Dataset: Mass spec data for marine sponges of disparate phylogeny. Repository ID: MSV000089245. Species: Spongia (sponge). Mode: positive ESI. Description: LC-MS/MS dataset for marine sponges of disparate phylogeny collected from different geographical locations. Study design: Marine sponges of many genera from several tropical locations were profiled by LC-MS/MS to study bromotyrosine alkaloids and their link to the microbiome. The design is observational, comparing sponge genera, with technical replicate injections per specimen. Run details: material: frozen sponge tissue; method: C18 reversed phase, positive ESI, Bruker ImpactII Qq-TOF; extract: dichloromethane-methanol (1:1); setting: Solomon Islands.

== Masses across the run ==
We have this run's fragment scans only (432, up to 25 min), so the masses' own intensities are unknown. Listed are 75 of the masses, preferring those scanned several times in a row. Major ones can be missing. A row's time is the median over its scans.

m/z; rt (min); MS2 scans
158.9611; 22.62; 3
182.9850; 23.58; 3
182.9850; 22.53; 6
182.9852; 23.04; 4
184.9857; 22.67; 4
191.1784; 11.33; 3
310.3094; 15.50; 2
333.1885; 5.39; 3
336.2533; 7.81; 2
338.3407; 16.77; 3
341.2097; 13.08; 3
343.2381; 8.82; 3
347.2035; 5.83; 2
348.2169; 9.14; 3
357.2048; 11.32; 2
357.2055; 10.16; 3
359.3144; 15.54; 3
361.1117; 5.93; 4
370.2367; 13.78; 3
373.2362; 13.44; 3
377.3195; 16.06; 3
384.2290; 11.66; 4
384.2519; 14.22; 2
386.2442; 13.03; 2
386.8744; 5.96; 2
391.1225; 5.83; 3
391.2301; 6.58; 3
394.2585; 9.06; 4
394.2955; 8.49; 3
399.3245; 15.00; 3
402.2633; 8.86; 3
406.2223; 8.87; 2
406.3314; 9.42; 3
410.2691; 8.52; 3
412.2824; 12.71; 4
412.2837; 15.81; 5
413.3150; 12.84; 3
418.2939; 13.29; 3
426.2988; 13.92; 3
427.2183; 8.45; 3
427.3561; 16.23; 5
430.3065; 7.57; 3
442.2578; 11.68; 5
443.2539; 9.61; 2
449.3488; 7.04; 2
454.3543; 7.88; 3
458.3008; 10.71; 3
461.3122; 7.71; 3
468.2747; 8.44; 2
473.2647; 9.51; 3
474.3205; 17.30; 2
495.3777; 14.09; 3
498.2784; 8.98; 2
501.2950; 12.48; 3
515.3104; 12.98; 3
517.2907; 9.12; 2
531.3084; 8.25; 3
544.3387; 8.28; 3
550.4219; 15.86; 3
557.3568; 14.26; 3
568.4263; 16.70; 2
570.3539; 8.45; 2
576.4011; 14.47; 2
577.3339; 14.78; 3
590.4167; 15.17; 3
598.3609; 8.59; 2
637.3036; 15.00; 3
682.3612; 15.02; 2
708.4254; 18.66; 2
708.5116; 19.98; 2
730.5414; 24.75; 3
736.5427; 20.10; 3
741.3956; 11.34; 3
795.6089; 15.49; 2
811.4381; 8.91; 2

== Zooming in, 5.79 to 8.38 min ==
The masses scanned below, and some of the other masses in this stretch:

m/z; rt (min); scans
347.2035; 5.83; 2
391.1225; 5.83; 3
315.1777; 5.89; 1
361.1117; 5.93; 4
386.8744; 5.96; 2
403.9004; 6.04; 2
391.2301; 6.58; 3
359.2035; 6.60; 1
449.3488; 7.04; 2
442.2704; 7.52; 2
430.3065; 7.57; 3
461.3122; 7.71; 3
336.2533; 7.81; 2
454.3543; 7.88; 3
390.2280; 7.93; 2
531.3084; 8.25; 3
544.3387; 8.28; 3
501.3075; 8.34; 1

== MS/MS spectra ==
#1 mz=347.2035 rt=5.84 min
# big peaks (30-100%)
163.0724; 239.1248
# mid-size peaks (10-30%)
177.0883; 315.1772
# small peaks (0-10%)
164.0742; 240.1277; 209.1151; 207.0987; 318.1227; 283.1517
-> Tentatively COCNc1nc(N(COC)COC)nc(N(COC)COC)n1 (C13H26N6O5, [M+H]+).
Structure candidates for C13H26N6O5 [M+H]+, most likely first:
COCNc1nc(N(COC)COC)nc(N(COC)COC)n1 (0.69)
not listed (0.31)
Peaks:
315.1772 C12H23N6O4+ (CH4O lost)
207.0987 C7H15N2O5+
177.0883 C7H9N6+

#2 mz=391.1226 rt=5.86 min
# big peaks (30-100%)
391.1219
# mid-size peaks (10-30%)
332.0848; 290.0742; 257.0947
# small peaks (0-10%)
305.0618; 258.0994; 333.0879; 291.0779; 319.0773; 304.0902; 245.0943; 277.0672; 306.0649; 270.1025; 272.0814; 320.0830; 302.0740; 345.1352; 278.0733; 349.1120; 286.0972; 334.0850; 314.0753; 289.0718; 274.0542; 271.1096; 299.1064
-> Tentatively Shermilamine B, CC(=O)NCCc1c2c(c3nccc4c3c1Nc1ccccc1-4)N=C(O)CS2 (C21H18N4O2S, [M+H]+). Likely class: Quinolines and derivatives.
Structure candidates for C21H18N4O2S [M+H]+, most likely first:
Shermilamine B, CC(=O)NCCc1c2c(c3nccc4c3c1Nc1ccccc1-4)N=C(O)CS2 (0.53)
not listed (0.47)
Peaks:
391.1219 precursor
349.1120 C19H17N4OS+ (C2H2O lost)
345.1352 C20H17N4O2+ (CH2S lost)
332.0848 C19H14N3OS+ (C2H5NO lost)
314.0753 C19H12N3S+ (C2H7NO2 lost)
305.0618 C19H13O2S+ (C2H6N4 lost)
304.0902 C18H14N3S+ (C3H5NO2 lost)
302.0740 C18H12N3S+ (C3H7NO2 lost)
290.0742 C17H12N3S+
289.0718 C16H9N4O2+
286.0972 C18H12N3O+
277.0672 C18H13OS+
272.0814 C17H10N3O+
270.1025 C18H12N3+
257.0947 C19H13O+

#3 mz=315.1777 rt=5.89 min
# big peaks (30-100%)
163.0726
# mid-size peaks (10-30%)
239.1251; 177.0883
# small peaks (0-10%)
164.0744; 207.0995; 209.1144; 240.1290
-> Unassigned.

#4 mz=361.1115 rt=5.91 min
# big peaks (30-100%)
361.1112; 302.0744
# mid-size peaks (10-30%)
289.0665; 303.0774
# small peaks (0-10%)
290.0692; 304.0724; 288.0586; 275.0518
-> Tentatively Kuanoniamine D, CC(=O)NCCc1c2c3c(ccnc3c3ncsc13)-c1ccccc1N2 or a related isomer (C20H16N4OS, [M+H]+). Likely class: Quinolines and derivatives.
Structure candidates for C20H16N4OS [M+H]+, most likely first:
Kuanoniamine D, CC(=O)NCCc1c2c3c(ccnc3c3ncsc13)-c1ccccc1N2 (0.40)
CC(=O)NCCc1c2c3c(ccnc3c3scnc13)-c1ccccc1N2 (in silico) (0.04)
not listed (0.56)
Peaks:
361.1112 precursor
302.0744 C18H12N3S+ (C2H5NO lost)

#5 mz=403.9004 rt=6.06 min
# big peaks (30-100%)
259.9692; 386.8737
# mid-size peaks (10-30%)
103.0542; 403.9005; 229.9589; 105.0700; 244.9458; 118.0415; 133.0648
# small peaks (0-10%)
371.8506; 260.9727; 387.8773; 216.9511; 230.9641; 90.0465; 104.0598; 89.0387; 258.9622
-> Likely inorganic or metal-containing ion.

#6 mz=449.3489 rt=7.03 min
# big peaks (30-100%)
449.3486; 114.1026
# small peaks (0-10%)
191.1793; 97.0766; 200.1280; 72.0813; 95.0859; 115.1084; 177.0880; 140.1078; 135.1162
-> Tentative formulas, best first: C25H45N4O3+ 0.31. Small ions: 140.1078 C8H14NO+, 97.0766 C5H9N2+, 95.0859 C7H11+, 72.0813 C4H10N+.

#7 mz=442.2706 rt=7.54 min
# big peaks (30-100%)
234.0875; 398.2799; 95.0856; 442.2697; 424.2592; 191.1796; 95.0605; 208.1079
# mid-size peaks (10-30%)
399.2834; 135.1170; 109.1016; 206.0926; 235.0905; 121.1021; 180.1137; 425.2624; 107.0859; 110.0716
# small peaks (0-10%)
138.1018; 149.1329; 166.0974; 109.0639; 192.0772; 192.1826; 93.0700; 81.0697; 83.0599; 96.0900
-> C25H36N3O4+; most likely C25H35N3O4 as [M+H]+. No structure assigned.
Peaks:
442.2697 precursor
424.2592 C25H34N3O3+ (H2O lost)
398.2799 C24H36N3O2+ (CO2 lost)
234.0875 C11H12N3O3+
208.1079 C10H14N3O2+
206.0926 C10H12N3O2+
192.0772 C9H10N3O2+
180.1137 C9H14N3O+
166.0974 C8H12N3O+
149.1329 C11H17+
138.1018 C7H12N3+
110.0716 C5H8N3+
109.1016 C8H13+
109.0639 C7H9O+
107.0859 C8H11+
95.0856 C7H11+
95.0605 C5H7N2+
93.0700 C7H9+
83.0599 C4H7N2+
81.0697 C6H9+

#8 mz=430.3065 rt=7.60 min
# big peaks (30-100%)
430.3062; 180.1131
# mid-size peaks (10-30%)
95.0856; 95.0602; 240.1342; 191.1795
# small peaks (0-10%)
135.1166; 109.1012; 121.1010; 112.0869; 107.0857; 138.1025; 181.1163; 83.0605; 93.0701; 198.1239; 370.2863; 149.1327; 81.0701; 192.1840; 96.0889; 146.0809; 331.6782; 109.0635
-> C25H40N3O3+; most likely C25H39N3O3 as [M+H]+. No structure assigned.
Peaks:
430.3062 precursor
370.2863 C23H36N3O+ (C2H4O2 lost)
240.1342 C11H18N3O3+
198.1239 C9H16N3O2+
180.1131 C9H14N3O+
149.1327 C11H17+
146.0809 C6H12NO3+
138.1025 C7H12N3+
112.0869 C5H10N3+
109.1012 C8H13+
107.0857 C8H11+
95.0856 C7H11+
95.0602 C5H7N2+
93.0701 C7H9+
83.0605 C4H7N2+
81.0701 C6H9+

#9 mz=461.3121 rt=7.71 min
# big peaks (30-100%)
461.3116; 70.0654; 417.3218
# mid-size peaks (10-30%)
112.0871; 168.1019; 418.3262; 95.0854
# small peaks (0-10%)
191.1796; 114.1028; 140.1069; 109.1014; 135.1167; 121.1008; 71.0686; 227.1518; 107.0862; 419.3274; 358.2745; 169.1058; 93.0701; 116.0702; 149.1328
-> Tentative formulas, best first: C25H41N4O4+ 0.08. Losses from the precursor: CO2 to 417.3218. Small ions: 109.1014 C8H13+, 95.0854 C7H11+, 70.0654 C4H8N+. Commonly read as 70.0654 (proline immonium), though other structures fit.

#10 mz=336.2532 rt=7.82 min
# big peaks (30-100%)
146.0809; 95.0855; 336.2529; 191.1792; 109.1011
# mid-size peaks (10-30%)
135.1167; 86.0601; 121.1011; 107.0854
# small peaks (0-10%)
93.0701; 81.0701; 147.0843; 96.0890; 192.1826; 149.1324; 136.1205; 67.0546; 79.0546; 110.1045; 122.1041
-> C20H34NO3+; most likely C20H33NO3 as [M+H]+. No structure assigned.
Peaks:
336.2529 precursor
146.0809 C6H12NO3+
109.1011 C8H13+
107.0854 C8H11+
95.0855 C7H11+
93.0701 C7H9+
86.0601 C4H8NO+
81.0701 C6H9+

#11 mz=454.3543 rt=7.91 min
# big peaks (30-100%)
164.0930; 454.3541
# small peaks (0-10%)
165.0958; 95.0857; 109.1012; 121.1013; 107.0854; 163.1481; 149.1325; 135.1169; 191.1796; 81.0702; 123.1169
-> Ion formula probably C27H44N5O+.
Structure candidates, most likely first:
agelisamine A, CN=c1ncn(C)c2ncn(CC=C(C)CCC3(C)C(C)CCC4(O)C3CCCC4(C)C)c12 as [M+H]+ (0.25)
CC(=CCn1cnc2c1c(=N)[n+](C)cn2C)CCC1(C)C(C)CCC2(O)C1CCCC2(C)C as [M]+ (0.17)
not listed (0.58)
Peaks:
454.3541 precursor
164.0930 C7H10N5+
109.1012 C8H13+
95.0857 C7H11+

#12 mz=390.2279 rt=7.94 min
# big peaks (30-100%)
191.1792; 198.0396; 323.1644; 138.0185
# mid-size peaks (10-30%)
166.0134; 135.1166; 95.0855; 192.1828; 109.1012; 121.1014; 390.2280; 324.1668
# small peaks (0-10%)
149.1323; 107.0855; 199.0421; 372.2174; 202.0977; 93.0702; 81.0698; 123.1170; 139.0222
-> Ion formula probably C22H32NO5+.
Peaks:
390.2280 precursor
323.1644 C21H23O3+
198.0396 C8H8NO5+
166.0134 C7H4NO4+
149.1323 C11H17+
138.0185 C6H4NO3+
109.1012 C8H13+
107.0855 C8H11+
95.0855 C7H11+

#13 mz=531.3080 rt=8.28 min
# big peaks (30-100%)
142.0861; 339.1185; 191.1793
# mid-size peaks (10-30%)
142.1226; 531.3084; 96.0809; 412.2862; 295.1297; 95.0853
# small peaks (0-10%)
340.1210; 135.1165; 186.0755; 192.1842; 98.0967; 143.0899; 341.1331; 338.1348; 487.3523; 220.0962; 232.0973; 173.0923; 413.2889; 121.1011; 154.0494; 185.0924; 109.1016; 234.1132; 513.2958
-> Tentative formulas, best first: C29H43N2O7+ 0.53. Top candidate: [M+H]+ of C29H42N2O7. Assuming C29H43N2O7+: assigned product ions: 412.2862 C26H38NO3+, 341.1331 C15H21N2O7+, 339.1185 C15H19N2O7+, 295.1297 C14H19N2O5+, 232.0973 C13H14NO3+, 220.0962 C12H14NO3+, 186.0755 C8H12NO4+, 173.0923 C7H13N2O3+, 142.1226 C8H16NO+, 142.0861 C7H12NO2+, 98.0967 C6H12N+, 96.0809 C6H10N+, 95.0853 C7H11+.

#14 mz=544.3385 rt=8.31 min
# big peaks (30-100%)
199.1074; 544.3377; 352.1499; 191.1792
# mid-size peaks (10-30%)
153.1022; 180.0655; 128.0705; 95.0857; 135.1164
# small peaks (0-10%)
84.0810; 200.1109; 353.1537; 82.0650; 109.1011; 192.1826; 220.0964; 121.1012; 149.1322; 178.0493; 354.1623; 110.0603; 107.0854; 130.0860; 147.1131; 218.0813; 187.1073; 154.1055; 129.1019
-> Small ions: 109.1011 C8H13+, 95.0857 C7H11+, 84.0810 C5H10N+, 82.0650 C5H8N+.

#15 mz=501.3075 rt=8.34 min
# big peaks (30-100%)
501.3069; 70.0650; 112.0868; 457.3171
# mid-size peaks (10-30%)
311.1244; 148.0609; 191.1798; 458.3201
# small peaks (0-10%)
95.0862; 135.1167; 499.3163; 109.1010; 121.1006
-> Losses from the precursor: CO2 to 457.3171. Small ions: 109.1010 C8H13+, 95.0862 C7H11+, 70.0650 C4H8N+. Commonly read as 70.0650 (proline immonium), though other structures fit.

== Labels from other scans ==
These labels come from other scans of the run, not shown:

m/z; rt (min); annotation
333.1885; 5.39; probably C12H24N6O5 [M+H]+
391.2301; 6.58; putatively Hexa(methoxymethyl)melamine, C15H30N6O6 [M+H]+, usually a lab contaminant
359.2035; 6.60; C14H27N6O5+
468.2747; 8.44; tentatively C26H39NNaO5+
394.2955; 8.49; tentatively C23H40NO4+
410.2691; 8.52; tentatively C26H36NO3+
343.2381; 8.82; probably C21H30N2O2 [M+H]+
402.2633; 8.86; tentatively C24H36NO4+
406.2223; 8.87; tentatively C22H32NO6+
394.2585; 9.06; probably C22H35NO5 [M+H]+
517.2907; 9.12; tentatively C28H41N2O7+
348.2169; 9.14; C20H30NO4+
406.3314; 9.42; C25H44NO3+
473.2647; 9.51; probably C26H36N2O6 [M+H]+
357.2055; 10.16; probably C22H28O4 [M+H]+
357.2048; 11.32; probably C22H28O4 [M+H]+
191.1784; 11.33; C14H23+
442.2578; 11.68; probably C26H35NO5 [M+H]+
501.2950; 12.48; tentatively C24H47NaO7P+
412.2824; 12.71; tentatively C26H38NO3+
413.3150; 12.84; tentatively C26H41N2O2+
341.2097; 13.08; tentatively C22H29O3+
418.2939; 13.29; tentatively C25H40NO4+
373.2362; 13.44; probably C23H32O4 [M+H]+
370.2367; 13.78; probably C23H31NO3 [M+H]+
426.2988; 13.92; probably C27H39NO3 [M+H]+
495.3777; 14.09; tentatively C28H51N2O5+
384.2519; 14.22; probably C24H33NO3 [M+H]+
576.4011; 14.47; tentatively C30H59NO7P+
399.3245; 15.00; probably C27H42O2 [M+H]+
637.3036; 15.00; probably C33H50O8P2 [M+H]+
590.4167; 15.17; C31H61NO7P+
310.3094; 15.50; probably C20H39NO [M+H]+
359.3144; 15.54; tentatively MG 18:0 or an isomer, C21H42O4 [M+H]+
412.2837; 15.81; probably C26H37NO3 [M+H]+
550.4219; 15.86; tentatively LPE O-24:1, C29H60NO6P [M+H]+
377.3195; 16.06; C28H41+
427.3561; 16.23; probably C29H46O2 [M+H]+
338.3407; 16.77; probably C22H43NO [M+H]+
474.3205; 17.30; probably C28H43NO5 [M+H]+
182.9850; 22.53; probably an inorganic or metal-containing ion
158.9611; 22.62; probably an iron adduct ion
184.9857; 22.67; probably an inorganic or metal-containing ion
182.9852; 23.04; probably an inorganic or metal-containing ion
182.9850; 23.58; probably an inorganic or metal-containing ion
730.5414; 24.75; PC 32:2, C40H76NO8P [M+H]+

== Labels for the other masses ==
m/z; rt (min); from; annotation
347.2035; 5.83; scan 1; tentatively COCNc1nc(N(COC)COC)nc(N(COC)COC)n1, C13H26N6O5 [M+H]+, usually a lab contaminant
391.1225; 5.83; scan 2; tentatively Shermilamine B, C21H18N4O2S [M+H]+
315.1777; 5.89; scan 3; unassigned
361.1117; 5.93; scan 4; tentatively Kuanoniamine D or an isomer, C20H16N4OS [M+H]+
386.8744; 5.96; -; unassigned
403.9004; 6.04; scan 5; probably an inorganic or metal-containing ion
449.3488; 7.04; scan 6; unassigned
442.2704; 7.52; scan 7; probably C25H35N3O4 [M+H]+
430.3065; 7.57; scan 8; probably C25H39N3O3 [M+H]+
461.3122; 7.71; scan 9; unassigned
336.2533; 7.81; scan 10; probably C20H33NO3 [M+H]+
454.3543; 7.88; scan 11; tentatively C27H44N5O+
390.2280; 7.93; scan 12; tentatively C22H32NO5+
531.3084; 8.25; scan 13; unassigned
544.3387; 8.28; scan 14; unassigned
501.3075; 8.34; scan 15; unassigned
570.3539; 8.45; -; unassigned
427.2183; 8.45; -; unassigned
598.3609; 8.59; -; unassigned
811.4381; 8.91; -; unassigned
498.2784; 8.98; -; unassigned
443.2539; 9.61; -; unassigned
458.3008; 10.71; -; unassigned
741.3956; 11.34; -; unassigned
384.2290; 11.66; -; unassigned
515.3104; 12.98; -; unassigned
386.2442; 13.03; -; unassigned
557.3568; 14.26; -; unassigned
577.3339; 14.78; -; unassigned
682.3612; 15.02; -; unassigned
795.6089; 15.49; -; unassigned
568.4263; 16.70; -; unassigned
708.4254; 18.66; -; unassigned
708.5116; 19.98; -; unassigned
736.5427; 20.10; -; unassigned